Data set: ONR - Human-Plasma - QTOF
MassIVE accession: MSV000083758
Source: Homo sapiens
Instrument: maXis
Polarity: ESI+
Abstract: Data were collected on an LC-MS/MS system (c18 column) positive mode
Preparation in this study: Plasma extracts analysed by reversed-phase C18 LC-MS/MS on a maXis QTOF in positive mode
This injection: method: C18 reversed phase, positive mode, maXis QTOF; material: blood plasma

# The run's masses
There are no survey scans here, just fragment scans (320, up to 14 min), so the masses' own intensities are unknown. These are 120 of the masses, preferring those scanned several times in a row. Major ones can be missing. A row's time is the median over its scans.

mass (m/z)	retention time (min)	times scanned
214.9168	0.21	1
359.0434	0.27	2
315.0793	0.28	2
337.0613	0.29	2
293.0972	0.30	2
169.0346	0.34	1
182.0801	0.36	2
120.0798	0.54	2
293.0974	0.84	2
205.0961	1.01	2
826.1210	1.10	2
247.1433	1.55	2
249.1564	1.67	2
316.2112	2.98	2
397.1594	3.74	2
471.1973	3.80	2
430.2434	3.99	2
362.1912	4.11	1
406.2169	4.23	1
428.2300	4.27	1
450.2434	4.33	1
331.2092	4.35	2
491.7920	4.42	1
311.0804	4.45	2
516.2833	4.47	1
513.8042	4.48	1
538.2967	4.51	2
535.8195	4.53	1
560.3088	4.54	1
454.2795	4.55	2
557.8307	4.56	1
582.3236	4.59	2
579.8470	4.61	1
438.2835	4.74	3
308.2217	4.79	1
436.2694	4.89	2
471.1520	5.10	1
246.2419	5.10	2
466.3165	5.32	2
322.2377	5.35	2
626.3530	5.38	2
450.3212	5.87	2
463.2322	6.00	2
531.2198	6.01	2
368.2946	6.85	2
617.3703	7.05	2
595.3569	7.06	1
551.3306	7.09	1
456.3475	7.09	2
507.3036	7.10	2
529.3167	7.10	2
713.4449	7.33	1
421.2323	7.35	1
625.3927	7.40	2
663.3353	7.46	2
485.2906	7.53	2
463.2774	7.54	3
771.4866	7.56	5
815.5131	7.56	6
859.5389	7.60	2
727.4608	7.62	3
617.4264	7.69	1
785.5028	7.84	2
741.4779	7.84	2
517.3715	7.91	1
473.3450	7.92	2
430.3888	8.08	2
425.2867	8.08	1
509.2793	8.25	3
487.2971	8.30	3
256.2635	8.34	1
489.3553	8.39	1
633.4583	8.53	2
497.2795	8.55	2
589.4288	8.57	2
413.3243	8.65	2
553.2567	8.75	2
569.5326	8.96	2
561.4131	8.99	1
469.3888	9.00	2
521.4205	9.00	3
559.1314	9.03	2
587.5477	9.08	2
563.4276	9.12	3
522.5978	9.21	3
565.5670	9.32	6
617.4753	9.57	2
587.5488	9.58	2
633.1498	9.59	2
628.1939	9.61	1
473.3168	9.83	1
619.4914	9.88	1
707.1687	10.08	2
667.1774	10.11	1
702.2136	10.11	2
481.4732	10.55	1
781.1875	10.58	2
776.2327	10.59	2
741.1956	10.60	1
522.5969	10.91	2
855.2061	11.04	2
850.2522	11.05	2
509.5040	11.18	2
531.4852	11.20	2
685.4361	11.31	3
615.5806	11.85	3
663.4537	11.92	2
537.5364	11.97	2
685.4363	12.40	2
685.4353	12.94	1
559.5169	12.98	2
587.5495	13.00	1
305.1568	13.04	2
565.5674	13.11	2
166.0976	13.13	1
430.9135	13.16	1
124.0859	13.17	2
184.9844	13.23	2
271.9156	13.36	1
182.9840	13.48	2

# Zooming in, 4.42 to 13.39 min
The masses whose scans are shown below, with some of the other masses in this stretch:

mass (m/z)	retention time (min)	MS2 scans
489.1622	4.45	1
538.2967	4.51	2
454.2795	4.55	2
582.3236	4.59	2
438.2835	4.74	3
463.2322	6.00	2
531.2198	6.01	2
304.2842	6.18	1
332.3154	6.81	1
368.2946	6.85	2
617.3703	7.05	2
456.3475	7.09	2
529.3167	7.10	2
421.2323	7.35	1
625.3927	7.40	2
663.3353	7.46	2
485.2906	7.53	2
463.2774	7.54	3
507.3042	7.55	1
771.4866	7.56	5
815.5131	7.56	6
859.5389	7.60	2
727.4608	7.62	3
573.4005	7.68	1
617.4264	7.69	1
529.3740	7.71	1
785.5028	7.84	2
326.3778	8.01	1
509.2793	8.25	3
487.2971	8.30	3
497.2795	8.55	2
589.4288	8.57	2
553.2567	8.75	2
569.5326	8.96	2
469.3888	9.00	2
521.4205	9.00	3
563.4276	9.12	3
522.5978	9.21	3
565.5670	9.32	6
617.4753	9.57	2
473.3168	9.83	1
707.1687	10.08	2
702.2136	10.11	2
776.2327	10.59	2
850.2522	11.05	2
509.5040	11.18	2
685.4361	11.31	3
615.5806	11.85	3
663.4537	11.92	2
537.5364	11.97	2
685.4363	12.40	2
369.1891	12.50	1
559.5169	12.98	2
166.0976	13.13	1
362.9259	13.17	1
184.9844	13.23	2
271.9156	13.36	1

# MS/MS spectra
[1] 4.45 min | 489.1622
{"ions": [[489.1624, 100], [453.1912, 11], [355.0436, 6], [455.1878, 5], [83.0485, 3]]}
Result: Ion formula probably C24H31ClNaO7+. A better scan would help confirm this.

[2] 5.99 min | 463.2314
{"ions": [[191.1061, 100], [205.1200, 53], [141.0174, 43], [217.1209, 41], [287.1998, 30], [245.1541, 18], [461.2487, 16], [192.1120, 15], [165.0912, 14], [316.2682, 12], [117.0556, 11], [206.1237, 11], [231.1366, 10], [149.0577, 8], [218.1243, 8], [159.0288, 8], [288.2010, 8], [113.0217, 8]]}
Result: The ion is C25H35O8+.
Peaks: m/z 113.0217 C5H5O3+; m/z 141.0174 C6H5O4+; m/z 149.0577 C9H9O2+; m/z 159.0288 C6H7O5+; m/z 165.0912 C10H13O2+; m/z 191.1061 C12H15O2+; m/z 205.1200 C13H17O2+; m/z 217.1209 C14H17O2+; m/z 231.1366 C15H19O2+; m/z 287.1998 C19H27O2+

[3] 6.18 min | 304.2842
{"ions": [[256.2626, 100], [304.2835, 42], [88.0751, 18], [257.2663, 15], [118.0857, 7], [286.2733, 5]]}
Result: [M+H]+ of C17H37NO3; a weak lead is N,N-bis(2-hydroxyethyl)tridecan-1-amine oxide, CCCCCCCCCCCCC[N+]([O-])(CCO)CCO or something close to it.
Peaks: m/z 88.0751 C4H10NO+; m/z 118.0857 C5H12NO2+; m/z 256.2626 C16H34NO+ (CH4O2 lost); m/z 286.2733 C17H36NO2+ (H2O lost); m/z 304.2835 C17H38NO3+ (precursor)

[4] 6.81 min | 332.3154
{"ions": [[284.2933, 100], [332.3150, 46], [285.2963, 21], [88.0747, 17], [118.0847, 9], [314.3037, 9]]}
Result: C19H42NO3+; most likely C19H41NO3 as [M+H]+. No structure assigned.
Structure candidates for C19H41NO3 [M+H]+, most likely first: CCCCCCCCCCCCCCC[N+]([O-])(CCO)CCO (in silico) 0.20; something else 0.80
Peaks: m/z 88.0747 C4H10NO+; m/z 118.0847 C5H12NO2+; m/z 284.2933 C18H38NO+ (CH4O2 lost); m/z 314.3037 C19H40NO2+ (H2O lost); m/z 332.3150 C19H42NO3+ (precursor)

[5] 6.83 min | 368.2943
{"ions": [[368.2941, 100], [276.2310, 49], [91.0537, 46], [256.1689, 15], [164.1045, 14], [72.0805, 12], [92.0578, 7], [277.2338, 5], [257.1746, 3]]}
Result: C25H38NO+; most likely C25H38NO as [M]+. No structure assigned.
Structure candidates for C25H38NO [M]+, most likely first: CC(C)(C)CC(C)(C)c1ccc(OCC[N+](C)(C)Cc2ccccc2)cc1 0.49; something else 0.51
Peaks: m/z 72.0805 C4H10N+; m/z 91.0537 C7H7+; m/z 164.1045 C10H14NO+; m/z 256.1689 C17H22NO+; m/z 276.2310 C18H30NO+ (C7H8 lost); m/z 368.2941 C25H38NO+ (precursor)

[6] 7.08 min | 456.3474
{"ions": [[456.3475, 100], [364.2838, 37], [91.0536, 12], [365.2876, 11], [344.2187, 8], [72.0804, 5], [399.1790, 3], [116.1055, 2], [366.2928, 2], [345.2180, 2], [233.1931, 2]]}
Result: C29H46NO3+; most likely C29H46NO3 as [M]+. No structure assigned.
Structure candidates for C29H46NO3 [M]+, most likely first: CC(C)(C)CC(C)(C)c1ccc(OCCOCCOCC[N+](C)(C)Cc2ccccc2)cc1 (in silico) 0.21; something else 0.79
Peaks: m/z 72.0804 C4H10N+; m/z 91.0536 C7H7+; m/z 116.1055 C6H14NO+; m/z 344.2187 C21H30NO3+; m/z 364.2838 C22H38NO3+ (C7H8 lost); m/z 456.3475 C29H46NO3+ (precursor)

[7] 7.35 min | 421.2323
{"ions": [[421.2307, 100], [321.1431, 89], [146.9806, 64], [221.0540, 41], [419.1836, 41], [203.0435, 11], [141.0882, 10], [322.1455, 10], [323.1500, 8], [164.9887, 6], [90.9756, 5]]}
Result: C18H39NaO7P+; most likely C18H39O7P as [M+Na]+. No structure assigned.
Structure candidates for C18H39O7P [M+Na]+, most likely first: Tri(butoxyethyl)phosphate, CCCCOCCOP(=O)(OCCOCCCC)OCCOCCCC 0.17; something else 0.83
Peaks: m/z 141.0882 C6H14NaO2+; m/z 146.9806 C2H5NaO4P+; m/z 321.1431 C12H27NaO6P+; m/z 421.2307 C18H39NaO7P+ (precursor)

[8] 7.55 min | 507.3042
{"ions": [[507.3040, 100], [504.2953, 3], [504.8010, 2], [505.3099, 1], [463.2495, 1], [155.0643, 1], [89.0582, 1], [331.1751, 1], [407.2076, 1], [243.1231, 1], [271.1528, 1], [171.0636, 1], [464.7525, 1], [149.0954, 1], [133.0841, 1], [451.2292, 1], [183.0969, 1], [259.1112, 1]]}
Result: Small ions: 89.0582 C4H9O2+. Possible markers: 89.0582 (polyethylene glycol unit).

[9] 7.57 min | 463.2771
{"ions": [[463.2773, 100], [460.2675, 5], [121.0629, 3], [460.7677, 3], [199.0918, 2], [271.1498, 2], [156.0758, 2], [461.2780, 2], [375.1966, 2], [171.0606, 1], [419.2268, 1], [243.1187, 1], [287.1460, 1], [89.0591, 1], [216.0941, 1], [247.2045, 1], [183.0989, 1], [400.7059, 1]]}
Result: Small ions: 89.0591 C4H9O2+. Possible markers: 89.0591 (polyethylene glycol unit).

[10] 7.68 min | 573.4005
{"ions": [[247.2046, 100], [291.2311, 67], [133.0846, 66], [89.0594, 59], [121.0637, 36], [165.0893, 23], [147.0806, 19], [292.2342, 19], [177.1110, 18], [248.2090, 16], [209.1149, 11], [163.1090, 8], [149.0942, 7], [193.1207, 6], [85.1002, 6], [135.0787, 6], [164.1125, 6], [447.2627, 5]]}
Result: [M+H]+ of C31H56O9; a weak lead is CCCCCCCCCc1ccc(OCCOCCOCCOCCOCCOCCOCCOCCO)cc1 or something close to it.
Structure candidates for C31H56O9 [M+H]+, most likely first: CCCCCCCCCc1ccc(OCCOCCOCCOCCOCCOCCOCCOCCO)cc1 0.25; CCCCCCC(C)(C)c1ccc(OCCOCCOCCOCCOCCOCCOCCOCCO)cc1 0.06; CCC(C)CCC(CC)c1ccc(OCCOCCOCCOCCOCCOCCOCCOCCO)cc1 0.03; something else 0.66
Peaks: m/z 85.1002 C6H13+; m/z 121.0637 C8H9O+; m/z 135.0787 C9H11O+; m/z 147.0806 C10H11O+; m/z 149.0942 C10H13O+; m/z 163.1090 C11H15O+; m/z 165.0893 C10H13O2+; m/z 193.1207 C12H17O2+; m/z 209.1149 C12H17O3+; m/z 247.2046 C17H27O+; m/z 291.2311 C19H31O2+

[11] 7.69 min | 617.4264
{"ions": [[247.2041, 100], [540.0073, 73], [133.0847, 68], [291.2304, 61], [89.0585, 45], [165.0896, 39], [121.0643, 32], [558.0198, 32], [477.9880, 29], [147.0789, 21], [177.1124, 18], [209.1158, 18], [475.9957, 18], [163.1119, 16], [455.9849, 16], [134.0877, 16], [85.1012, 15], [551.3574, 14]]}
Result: Small ions: 89.0585 C4H9O2+, 85.1012 C6H13+. Possible markers: 89.0585 (polyethylene glycol unit).

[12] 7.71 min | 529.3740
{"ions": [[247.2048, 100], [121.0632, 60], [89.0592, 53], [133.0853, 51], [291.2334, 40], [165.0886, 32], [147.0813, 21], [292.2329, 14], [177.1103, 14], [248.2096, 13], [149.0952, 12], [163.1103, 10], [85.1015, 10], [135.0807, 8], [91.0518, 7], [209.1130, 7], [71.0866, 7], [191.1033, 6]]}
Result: C29H53O8+; most likely C29H52O8 as [M+H]+. No structure assigned.
Structure candidates for C29H52O8 [M+H]+, most likely first: CCCCCCCCCc1ccc(OCCOCCOCCOCCOCCOCCOCCO)cc1 0.38; CCCCCCC(C)(C)c1ccc(OCCOCCOCCOCCOCCOCCOCCO)cc1 0.07; CCCCCCCCCc1ccccc1OCCOCCOCCOCCOCCOCCOCCO 0.05; something else 0.50
Peaks: m/z 85.1015 C6H13+; m/z 121.0632 C8H9O+; m/z 135.0807 C9H11O+; m/z 149.0952 C10H13O+; m/z 163.1103 C11H15O+; m/z 165.0886 C10H13O2+; m/z 247.2048 C17H27O+

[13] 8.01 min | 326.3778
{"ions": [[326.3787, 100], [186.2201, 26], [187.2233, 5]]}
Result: Didecyl-dimethylammonium, CCCCCCCCCC[N+](C)(C)CCCCCCCCCC or a close isomer (C22H48N, [M]+).
Peaks: m/z 186.2201 C12H28N+; m/z 326.3787 C22H48N+ (precursor)

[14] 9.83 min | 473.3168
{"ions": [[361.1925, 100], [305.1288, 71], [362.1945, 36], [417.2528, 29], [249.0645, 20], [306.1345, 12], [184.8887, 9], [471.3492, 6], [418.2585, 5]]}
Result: C29H46O3P+; most likely C29H45O3P as [M+H]+. No structure assigned.
Structure candidates for C29H45O3P [M+H]+, most likely first: CC(C)(C)c1ccc(OP(C)(=O)Oc2ccc(C(C)(C)C)cc2C(C)(C)C)c(C(C)(C)C)c1 0.25; bis(2,4-ditert-butylphenyl) methyl phosphite, COP(Oc1ccc(C(C)(C)C)cc1C(C)(C)C)Oc1ccc(C(C)(C)C)cc1C(C)(C)C 0.14; Cc1cc(C(C)(C)C)c(OP(O)Oc2ccc(C(C)(C)C)cc2C(C)(C)C)c(C(C)(C)C)c1 0.11; something else 0.50
Peaks: m/z 249.0645 C13H14O3P+; m/z 305.1288 C17H22O3P+; m/z 361.1925 C21H30O3P+; m/z 417.2528 C25H38O3P+ (C4H8 lost)

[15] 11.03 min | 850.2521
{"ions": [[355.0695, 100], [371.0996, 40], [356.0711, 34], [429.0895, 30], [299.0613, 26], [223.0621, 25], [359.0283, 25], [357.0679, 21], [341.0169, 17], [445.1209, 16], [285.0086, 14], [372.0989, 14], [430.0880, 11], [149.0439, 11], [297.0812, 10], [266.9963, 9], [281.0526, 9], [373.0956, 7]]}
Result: Likely siloxane background ion.

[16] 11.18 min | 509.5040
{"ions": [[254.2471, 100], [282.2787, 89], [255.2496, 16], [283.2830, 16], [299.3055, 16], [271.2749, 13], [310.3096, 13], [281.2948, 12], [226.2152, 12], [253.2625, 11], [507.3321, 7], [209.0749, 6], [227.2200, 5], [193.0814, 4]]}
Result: C32H65N2O2+; most likely C32H64N2O2 as [M+H]+. No structure assigned.
Structure candidates for C32H64N2O2 [M+H]+, most likely first: N-[2-(tetradecanoylamino)ethyl]hexadecanamide, CCCCCCCCCCCCCCCC(=O)NCCNC(=O)CCCCCCCCCCCCC 0.50; something else 0.50
Peaks: m/z 226.2152 C14H28NO+; m/z 253.2625 C16H33N2+; m/z 254.2471 C16H32NO+; m/z 281.2948 C18H37N2+; m/z 282.2787 C18H36NO+; m/z 299.3055 C18H39N2O+; m/z 310.3096 C20H40NO+

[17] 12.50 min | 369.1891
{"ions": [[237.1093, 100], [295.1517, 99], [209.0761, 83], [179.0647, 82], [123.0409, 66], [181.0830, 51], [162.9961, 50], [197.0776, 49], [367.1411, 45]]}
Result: C17H30NaO7+; most likely C17H30O7 as [M+Na]+. No structure assigned. A better scan would help confirm this.
Peaks: m/z 123.0409 C5H8NaO2+; m/z 209.0761 C9H14NaO4+; m/z 237.1093 C11H18NaO4+

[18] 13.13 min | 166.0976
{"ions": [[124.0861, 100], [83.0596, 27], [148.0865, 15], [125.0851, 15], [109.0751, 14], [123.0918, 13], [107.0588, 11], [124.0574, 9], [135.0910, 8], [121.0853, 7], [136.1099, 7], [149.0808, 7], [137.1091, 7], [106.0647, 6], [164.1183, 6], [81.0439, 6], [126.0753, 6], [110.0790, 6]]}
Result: C8H12N3O+; most likely C8H11N3O as [M+H]+. No structure assigned.
Peaks: m/z 81.0439 C4H5N2+ (C4H7NO lost); m/z 83.0596 C4H7N2+ (C4H5NO lost); m/z 106.0647 C7H8N+ (CH4N2O lost); m/z 107.0588 C6H7N2+ (C2H5NO lost); m/z 109.0751 C6H9N2+ (C2H3NO lost); m/z 123.0918 C7H11N2+ (HNCO lost); m/z 124.0861 C6H10N3+ (C2H2O lost); m/z 148.0865 C8H10N3+ (H2O lost)

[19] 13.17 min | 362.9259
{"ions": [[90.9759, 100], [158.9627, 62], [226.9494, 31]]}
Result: Likely salt cluster ion.

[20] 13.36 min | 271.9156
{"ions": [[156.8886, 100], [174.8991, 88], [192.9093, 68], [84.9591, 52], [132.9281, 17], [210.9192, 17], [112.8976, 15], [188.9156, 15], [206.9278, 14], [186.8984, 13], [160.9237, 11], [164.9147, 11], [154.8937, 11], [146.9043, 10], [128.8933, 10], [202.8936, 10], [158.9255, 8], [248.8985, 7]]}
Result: Likely inorganic or metal-containing ion.

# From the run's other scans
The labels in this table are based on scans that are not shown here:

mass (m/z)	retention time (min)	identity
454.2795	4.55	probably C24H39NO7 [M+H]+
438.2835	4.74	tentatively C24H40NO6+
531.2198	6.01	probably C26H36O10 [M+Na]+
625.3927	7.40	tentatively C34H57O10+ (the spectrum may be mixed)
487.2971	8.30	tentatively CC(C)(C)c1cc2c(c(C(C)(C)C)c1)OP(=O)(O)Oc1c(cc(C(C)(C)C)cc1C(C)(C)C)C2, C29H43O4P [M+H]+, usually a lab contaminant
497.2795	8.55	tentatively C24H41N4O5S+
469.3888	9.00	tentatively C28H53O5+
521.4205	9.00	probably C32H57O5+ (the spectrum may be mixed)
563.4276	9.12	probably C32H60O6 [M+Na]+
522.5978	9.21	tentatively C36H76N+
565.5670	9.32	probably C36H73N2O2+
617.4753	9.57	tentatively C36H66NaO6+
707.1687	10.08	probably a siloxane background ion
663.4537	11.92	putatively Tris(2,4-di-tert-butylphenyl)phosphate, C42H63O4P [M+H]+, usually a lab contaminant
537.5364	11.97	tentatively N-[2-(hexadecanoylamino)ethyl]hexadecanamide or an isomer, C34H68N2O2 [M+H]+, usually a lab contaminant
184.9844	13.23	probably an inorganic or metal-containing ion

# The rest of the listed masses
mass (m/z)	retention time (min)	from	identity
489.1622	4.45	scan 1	tentatively C24H31ClNaO7+
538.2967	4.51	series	likely a PEG-type polymer or detergent, in a series with steps of C2H4O
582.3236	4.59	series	likely a PEG-type polymer or detergent, in a series with steps of C2H4O
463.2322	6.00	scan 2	C25H35O8+
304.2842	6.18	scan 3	tentatively N,N-bis(2-hydroxyethyl)tridecan-1-amine oxide or an isomer, C17H37NO3 [M+H]+, usually a lab contaminant
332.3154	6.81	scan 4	probably C19H41NO3 [M+H]+
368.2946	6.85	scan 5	probably C25H38NO [M]+
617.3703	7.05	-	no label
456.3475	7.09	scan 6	probably C29H46NO3 [M]+
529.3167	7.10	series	likely a PEG-type polymer or detergent, in a series with steps of C2H4O
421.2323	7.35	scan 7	probably C18H39O7P [M+Na]+
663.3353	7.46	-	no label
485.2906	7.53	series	likely a PEG-type polymer or detergent, in a series with steps of C2H4O
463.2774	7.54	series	likely a PEG-type polymer or detergent, in a series with steps of C2H4O
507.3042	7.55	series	likely a PEG-type polymer or detergent, in a series with steps of C2H4O
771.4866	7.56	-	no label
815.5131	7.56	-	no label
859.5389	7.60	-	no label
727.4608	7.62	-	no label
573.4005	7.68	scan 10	tentatively CCCCCCCCCc1ccc(OCCOCCOCCOCCOCCOCCOCCOCCO)cc1 or an isomer, C31H56O9 [M+H]+, usually a lab contaminant
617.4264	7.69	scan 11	no label
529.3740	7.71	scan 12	probably C29H52O8 [M+H]+
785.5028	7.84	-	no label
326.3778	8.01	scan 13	Didecyl-dimethylammonium or an isomer, C22H48N [M]+, usually a lab contaminant
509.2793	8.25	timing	probably [M+Na]+ of the molecule that gives 487.2971 (C29H43O4P), usually a lab contaminant
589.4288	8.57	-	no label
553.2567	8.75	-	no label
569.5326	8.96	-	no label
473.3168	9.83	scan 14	probably C29H45O3P [M+H]+
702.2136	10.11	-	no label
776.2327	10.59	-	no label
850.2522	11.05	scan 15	probably a siloxane background ion
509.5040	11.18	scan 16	probably C32H64N2O2 [M+H]+
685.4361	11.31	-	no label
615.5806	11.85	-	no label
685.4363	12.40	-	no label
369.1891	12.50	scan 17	probably C17H30O7 [M+Na]+
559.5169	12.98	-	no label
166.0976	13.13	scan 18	probably C8H11N3O [M+H]+
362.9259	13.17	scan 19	probably a salt cluster ion
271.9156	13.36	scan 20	probably an inorganic or metal-containing ion

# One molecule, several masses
- At 8.30 min, 2 masses probably come from one molecule, tentatively CC(C)(C)c1cc2c(c(C(C)(C)C)c1)OP(=O)(O)Oc1c(cc(C(C)(C)C)cc1C(C)(C)C)C2 (C29H43O4P), usually a lab contaminant: 487.2971 [M+H]+ and 509.2793 [M+Na]+.